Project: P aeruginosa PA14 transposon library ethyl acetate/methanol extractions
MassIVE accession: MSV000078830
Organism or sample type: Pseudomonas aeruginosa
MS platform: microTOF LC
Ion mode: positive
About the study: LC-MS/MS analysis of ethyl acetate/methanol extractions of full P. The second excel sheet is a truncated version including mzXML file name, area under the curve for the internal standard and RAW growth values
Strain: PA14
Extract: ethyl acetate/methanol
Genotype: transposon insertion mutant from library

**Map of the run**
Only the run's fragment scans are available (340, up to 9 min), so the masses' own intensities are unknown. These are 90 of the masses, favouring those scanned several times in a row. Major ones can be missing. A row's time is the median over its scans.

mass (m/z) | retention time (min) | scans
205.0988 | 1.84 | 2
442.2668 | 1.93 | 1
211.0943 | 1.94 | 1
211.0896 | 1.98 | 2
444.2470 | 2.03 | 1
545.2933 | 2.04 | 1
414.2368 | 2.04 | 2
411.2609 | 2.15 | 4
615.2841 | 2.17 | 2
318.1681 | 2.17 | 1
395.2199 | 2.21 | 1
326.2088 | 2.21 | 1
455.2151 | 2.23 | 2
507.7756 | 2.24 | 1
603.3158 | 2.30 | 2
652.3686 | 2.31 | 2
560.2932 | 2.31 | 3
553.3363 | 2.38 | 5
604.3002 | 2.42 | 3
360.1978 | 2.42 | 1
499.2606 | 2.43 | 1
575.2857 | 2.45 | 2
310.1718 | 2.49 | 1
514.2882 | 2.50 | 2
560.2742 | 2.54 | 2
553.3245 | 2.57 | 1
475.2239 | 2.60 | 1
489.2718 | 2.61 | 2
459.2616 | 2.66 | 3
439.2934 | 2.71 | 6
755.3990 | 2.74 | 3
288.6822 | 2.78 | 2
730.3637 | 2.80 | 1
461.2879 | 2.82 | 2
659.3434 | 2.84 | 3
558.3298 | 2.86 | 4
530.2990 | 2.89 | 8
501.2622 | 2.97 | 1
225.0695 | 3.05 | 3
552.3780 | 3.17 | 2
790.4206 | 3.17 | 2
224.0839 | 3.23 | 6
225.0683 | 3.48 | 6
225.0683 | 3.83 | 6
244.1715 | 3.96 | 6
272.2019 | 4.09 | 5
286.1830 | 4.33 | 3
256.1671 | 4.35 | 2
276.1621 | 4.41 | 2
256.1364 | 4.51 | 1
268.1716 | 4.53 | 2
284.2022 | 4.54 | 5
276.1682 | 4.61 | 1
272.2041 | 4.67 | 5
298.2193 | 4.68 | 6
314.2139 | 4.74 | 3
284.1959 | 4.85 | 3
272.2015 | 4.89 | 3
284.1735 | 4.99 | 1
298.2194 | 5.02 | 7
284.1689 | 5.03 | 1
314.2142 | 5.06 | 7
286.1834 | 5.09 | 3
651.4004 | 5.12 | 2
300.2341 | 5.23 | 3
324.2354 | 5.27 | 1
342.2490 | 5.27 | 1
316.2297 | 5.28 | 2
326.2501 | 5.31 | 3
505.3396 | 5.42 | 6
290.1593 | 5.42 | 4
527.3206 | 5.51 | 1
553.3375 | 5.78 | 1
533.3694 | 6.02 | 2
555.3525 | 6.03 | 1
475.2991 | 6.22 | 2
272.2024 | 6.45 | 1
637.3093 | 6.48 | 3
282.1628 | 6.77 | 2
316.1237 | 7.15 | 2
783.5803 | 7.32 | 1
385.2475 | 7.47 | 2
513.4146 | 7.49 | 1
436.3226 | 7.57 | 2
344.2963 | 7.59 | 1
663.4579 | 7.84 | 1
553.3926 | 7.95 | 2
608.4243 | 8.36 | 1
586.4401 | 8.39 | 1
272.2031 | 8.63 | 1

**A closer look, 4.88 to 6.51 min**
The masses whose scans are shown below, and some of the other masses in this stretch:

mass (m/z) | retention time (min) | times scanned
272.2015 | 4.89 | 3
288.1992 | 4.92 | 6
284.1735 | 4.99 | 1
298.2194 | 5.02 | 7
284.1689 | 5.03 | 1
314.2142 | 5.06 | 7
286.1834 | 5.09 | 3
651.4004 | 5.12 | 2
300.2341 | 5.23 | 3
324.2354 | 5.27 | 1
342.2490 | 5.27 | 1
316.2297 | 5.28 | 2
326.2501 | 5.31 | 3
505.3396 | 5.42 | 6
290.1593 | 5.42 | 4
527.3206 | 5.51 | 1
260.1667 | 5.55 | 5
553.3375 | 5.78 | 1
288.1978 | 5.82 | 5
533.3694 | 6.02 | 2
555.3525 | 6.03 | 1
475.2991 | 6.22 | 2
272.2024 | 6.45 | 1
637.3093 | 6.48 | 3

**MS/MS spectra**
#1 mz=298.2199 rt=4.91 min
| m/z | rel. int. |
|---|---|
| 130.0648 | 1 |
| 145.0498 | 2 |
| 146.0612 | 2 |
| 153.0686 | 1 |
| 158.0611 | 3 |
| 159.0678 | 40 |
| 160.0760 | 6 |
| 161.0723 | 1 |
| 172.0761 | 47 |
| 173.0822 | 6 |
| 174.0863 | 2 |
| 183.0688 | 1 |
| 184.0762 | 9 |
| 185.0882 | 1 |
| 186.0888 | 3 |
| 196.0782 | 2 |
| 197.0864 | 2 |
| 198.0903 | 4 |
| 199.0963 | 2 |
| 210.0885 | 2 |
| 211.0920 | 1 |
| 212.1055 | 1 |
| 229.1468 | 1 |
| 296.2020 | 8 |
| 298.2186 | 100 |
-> [M+H]+ of C20H27NO; a weak lead is CCCCCCCCC=CCc1cc(=O)c2ccccc2[nH]1 or something close to it. Class: Quinolines and derivatives.
Peak formulas, by exact mass: 158.0611: C10H8NO+; 160.0760: C10H10NO+; 172.0761: C11H10NO+; 184.0762: C12H10NO+; 198.0903: C13H12NO+; 298.2186: C20H28NO+ precursor

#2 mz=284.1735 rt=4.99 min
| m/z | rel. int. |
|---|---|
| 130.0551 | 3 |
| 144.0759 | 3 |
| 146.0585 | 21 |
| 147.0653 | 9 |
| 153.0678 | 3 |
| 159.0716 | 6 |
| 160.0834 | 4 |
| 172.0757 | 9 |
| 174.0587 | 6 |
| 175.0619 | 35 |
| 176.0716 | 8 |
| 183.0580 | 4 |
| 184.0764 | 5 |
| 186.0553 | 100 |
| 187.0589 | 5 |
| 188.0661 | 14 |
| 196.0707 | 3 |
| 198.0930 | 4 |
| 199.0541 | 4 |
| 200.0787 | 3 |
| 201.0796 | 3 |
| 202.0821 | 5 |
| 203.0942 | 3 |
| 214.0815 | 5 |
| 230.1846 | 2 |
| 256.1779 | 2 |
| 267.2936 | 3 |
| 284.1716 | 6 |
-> Reads as calcium adduct ion (CaC14H30NS+).

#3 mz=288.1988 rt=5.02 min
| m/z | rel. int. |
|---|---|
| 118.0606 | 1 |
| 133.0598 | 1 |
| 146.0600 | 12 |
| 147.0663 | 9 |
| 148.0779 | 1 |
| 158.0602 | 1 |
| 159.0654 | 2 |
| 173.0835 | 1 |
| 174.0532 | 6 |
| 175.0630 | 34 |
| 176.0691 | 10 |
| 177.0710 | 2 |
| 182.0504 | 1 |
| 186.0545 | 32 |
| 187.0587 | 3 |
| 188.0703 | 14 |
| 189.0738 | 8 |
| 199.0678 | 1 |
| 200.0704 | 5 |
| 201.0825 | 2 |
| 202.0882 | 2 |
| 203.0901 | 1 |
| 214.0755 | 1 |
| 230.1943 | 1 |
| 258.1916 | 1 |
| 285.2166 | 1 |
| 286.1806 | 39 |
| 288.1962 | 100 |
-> The ion is C18H26NO2+.

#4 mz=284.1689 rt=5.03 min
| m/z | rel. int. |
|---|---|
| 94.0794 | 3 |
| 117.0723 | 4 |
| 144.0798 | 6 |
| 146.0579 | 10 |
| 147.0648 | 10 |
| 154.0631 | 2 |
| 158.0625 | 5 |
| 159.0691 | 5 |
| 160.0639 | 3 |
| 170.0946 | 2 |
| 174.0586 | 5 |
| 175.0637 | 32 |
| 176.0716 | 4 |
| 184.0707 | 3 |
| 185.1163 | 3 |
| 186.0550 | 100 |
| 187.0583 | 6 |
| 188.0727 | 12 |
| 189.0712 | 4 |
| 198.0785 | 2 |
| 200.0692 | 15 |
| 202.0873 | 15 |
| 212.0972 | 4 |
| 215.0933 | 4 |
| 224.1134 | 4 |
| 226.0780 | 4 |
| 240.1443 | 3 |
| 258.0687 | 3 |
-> Reads as calcium adduct ion (CaC14H30NS+).

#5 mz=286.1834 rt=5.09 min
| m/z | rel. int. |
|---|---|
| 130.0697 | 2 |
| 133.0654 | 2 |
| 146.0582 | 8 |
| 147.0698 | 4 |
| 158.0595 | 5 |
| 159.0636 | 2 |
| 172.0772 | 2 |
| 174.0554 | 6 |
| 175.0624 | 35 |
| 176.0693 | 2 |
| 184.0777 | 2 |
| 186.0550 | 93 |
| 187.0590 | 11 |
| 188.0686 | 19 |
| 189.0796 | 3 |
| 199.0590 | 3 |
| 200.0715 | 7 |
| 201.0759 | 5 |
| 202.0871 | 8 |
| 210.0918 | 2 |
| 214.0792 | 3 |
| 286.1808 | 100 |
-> Reads as calcium adduct ion (CaC15H29NNa+).

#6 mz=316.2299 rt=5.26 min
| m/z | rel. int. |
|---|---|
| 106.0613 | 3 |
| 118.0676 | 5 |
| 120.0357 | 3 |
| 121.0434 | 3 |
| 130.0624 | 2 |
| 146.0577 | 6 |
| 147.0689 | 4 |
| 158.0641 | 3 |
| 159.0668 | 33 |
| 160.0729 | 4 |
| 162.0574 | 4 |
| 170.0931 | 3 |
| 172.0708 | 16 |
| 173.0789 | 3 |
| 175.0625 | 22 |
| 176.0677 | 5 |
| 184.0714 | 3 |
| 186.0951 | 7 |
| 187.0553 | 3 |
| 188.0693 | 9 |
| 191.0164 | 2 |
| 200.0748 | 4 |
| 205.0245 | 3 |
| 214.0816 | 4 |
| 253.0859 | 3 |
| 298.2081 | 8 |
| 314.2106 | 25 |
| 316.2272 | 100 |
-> Ion formula probably C20H30NO2+. This scan alone may not settle the call.

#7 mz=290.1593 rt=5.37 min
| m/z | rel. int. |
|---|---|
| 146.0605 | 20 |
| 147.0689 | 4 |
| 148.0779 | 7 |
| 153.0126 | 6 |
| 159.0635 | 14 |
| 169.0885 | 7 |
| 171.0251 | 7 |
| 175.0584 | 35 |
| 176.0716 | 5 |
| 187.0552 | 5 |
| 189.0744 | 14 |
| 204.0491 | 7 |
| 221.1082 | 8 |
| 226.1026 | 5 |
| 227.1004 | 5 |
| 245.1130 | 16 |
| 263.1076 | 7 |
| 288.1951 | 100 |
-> Reads as calcium adduct ion (CaC13H29NOCl+).

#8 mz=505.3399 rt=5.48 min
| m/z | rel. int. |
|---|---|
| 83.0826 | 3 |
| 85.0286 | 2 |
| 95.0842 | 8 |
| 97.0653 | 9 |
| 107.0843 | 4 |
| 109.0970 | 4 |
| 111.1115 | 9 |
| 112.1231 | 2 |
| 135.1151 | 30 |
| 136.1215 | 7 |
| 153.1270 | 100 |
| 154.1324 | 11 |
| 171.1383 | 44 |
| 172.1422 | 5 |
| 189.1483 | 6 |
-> Likely Rha-C10-C10, CCCCCCCC(CC(=O)O)OC(=O)CC(CCCCCCC)OC1OC(C)C(O)C(O)C1O or a close isomer (C26H48O9, [M+H]+). Class: Fatty Acyls.
Peak formulas, by exact mass: 95.0842: C7H11+; 97.0653: C6H9O+; 107.0843: C8H11+; 135.1151: C10H15+; 153.1270: C10H17O+; 171.1383: C10H19O2+; 189.1483: C10H21O3+

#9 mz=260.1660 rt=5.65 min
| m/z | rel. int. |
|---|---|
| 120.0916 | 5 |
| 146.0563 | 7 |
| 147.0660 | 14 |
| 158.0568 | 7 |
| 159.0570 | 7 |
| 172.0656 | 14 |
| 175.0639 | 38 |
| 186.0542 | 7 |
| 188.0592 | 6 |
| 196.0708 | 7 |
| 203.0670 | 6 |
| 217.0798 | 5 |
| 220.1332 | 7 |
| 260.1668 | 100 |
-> [M+H]+ of C16H21NO2; a weak lead is 2-heptyl-3-hydroxy-4(1H)-Quinolone, CCCCCCCc1nc2ccccc2c(O)c1O or something close to it.

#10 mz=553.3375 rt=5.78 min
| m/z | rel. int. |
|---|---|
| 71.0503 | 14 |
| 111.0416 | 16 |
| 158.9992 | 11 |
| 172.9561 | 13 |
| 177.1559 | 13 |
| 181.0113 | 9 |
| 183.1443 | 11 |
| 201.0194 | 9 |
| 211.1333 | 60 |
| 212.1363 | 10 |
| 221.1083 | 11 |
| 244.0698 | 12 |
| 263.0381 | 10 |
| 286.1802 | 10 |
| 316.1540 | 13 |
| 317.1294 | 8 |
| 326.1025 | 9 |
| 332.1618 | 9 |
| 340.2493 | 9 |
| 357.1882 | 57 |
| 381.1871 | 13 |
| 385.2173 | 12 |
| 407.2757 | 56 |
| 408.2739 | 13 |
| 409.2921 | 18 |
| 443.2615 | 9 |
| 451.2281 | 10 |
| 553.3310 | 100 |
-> C28H50NaO9+; most likely C28H50O9 as [M+Na]+. No structure assigned. Class: Fatty Acyls. This scan alone may not settle the call.
Peak formulas, by exact mass: 71.0503: C4H7O+; 111.0416: C4H8NaO2+; 211.1333: C12H19O3+; 381.1871: C18H30NaO7+; 385.2173: C18H34NaO7+; 407.2757: C22H40NaO5+; 451.2281: C22H36NaO8+; 553.3310: C28H50NaO9+ precursor
Ranked candidates for C28H50O9 [M+Na]+: CCCCCCC=CCC(CC(=O)OC(CCCCCCC)CC(=O)O)OC1OC(C)C(O)C(O)C1O, p=0.16; CCCCCCCC=CC(CC(=O)O)OC(=O)CC(CCCCCCC)OC1OC(C)C(O)C(O)C1O (in silico), p=0.05; none of these, p=0.79

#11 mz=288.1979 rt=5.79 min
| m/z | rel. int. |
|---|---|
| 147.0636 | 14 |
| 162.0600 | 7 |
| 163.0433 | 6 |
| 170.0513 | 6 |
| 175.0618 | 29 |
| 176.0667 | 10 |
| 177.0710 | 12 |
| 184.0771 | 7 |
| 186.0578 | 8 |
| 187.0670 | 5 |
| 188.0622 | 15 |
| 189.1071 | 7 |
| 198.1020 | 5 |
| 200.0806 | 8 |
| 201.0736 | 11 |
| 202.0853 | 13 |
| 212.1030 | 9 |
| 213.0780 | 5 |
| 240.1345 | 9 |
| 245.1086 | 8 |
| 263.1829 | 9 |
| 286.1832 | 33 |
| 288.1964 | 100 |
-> Ion formula probably C18H26NO2+. This scan alone may not settle the call.

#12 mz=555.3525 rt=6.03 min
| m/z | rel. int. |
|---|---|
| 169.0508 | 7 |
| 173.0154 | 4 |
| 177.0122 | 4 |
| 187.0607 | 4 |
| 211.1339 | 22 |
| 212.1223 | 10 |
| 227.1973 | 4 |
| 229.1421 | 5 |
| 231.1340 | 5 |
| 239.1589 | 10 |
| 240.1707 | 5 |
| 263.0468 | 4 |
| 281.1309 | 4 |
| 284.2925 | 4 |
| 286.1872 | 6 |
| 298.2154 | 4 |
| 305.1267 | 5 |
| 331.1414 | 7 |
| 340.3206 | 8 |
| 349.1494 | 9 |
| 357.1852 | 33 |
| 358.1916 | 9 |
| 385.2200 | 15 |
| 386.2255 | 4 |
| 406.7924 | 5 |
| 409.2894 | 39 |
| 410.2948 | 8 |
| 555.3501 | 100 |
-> [M+Na]+ of C28H52O9; a weak lead is CCCCCCCCCC(CC(=O)O)OC(=O)CC(CCCCCCC)OC1OC(C)C(O)C(O)C1O or something close to it.
Peak formulas, by exact mass: 169.0508: C8H9O4+; 187.0607: C8H11O5+; 211.1339: C12H19O3+; 231.1340: C13H20NaO2+; 239.1589: C12H24NaO3+; 331.1414: C15H23O8+; 357.1852: C16H30NaO7+; 409.2894: C22H42NaO5+; 555.3501: C28H52NaO9+ precursor
Ranked candidates for C28H52O9 [M+Na]+: CCCCCCCCCC(CC(=O)O)OC(=O)CC(CCCCCCC)OC1OC(C)C(O)C(O)C1O, p=0.41; CCCCCCCCCC(CC(=O)OC(CCCCCCC)CC(=O)O)OC1OC(C)C(O)C(O)C1O, p=0.14; none of these, p=0.45

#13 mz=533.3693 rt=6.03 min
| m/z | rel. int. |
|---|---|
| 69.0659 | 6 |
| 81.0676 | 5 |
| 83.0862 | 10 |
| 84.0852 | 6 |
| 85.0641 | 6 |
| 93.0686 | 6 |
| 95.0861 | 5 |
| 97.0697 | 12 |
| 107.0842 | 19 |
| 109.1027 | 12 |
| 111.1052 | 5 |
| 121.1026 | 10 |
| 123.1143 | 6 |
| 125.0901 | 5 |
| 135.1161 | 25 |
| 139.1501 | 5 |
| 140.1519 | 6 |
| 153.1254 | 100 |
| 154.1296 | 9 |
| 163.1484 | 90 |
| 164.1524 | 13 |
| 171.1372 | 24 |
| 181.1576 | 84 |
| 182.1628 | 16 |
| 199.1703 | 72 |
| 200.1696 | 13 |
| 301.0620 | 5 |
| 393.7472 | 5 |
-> Elutes with scan 12, and together they fit one molecule, C28H52O9, as [M+Na]+ there and [M+H]+ here. That would make the ion C28H53O9+.
Peak formulas, by exact mass: 83.0862: C6H11+; 85.0641: C5H9O+; 93.0686: C7H9+; 95.0861: C7H11+; 107.0842: C8H11+; 109.1027: C8H13+; 121.1026: C9H13+; 135.1161: C10H15+; 163.1484: C12H19+; 171.1372: C10H19O2+; 181.1576: C12H21O+; 199.1703: C12H23O2+

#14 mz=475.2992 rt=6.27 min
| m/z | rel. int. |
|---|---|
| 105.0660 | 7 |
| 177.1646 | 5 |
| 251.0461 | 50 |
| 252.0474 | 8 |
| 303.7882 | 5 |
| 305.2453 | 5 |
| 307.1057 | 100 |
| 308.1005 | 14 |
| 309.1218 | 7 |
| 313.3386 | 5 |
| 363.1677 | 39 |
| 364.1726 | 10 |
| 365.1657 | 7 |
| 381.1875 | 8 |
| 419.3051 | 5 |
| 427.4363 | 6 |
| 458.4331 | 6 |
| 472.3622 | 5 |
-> C28H44O4P+; most likely C28H43O4P as [M+H]+. No structure assigned. Class: Organic phosphoric acids and derivatives.
Peak formulas, by exact mass: 177.1646: C13H21+; 307.1057: C16H20O4P+; 309.1218: C16H22O4P+; 363.1677: C20H28O4P+

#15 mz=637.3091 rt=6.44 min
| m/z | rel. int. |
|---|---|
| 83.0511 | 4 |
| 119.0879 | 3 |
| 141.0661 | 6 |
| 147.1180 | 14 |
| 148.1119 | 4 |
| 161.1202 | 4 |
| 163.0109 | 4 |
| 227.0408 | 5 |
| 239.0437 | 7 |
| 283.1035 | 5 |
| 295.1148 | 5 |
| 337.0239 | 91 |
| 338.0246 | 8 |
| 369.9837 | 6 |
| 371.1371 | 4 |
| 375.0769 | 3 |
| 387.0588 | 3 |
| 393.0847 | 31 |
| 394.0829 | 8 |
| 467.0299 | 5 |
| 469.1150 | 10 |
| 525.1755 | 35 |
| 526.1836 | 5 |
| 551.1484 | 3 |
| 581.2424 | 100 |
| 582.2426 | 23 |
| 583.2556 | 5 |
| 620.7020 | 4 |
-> Ion formula probably C33H51O8P2+.
Peak formulas, by exact mass: 141.0661: C4H14O3P+; 147.1180: C11H15+; 239.0437: C4H17O7P2+; 393.0847: C15H23O8P2+; 469.1150: C21H27O8P2+; 525.1755: C25H35O8P2+; 581.2424: C29H43O8P2+ loss of C4H8; 583.2556: C29H45O8P2+ loss of C4H6
Ranked candidates for C33H50O8P2 [M+H]+: CC(C)(C)c1ccc(OP2(=O)OCC3(CO2)COP(=O)(Oc2ccc(C(C)(C)C)cc2C(C)(C)C)OC3)c(C(C)(C)C)c1, p=0.47; none of these, p=0.53

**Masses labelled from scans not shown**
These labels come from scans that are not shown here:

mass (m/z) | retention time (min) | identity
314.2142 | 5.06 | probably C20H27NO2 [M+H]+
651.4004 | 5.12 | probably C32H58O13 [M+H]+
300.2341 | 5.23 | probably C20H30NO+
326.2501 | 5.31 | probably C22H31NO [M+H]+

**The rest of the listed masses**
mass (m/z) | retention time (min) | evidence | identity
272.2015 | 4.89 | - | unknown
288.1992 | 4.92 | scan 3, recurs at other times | probably C18H26NO2+ (perhaps background, or a peak's tail)
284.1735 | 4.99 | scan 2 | probably a calcium adduct ion
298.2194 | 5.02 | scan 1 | tentatively CCCCCCCCC=CCc1cc(=O)c2ccccc2[nH]1 or an isomer, C20H27NO [M+H]+
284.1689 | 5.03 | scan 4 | probably a calcium adduct ion
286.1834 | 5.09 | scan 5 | probably a calcium adduct ion
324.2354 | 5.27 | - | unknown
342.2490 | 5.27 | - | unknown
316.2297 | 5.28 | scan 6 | tentatively C20H30NO2+
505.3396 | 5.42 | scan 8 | likely Rha-C10-C10 or an isomer, C26H48O9 [M+H]+
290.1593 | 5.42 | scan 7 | probably a calcium adduct ion
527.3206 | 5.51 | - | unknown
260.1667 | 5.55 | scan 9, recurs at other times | tentatively 2-heptyl-3-hydroxy-4(1H)-Quinolone or an isomer, C16H21NO2 [M+H]+ (perhaps background, or a peak's tail)
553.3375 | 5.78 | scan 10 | probably C28H50O9 [M+Na]+
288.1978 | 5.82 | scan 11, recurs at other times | tentatively C18H26NO2+ (perhaps background, or a peak's tail)
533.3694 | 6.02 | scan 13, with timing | probably [M+H]+ of the molecule that gives 555.3525 (C28H52O9)
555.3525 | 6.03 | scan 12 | tentatively CCCCCCCCCC(CC(=O)O)OC(=O)CC(CCCCCCC)OC1OC(C)C(O)C(O)C1O or an isomer, C28H52O9 [M+Na]+
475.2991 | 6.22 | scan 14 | probably C28H43O4P [M+H]+
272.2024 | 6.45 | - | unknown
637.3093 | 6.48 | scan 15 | tentatively C33H51O8P2+

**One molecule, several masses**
- At 6.03 min, 2 masses probably come from one molecule, tentatively CCCCCCCCCC(CC(=O)O)OC(=O)CC(CCCCCCC)OC1OC(C)C(O)C(O)C1O or an isomer (C28H52O9): 555.3525 [M+Na]+ and 533.3694 [M+H]+.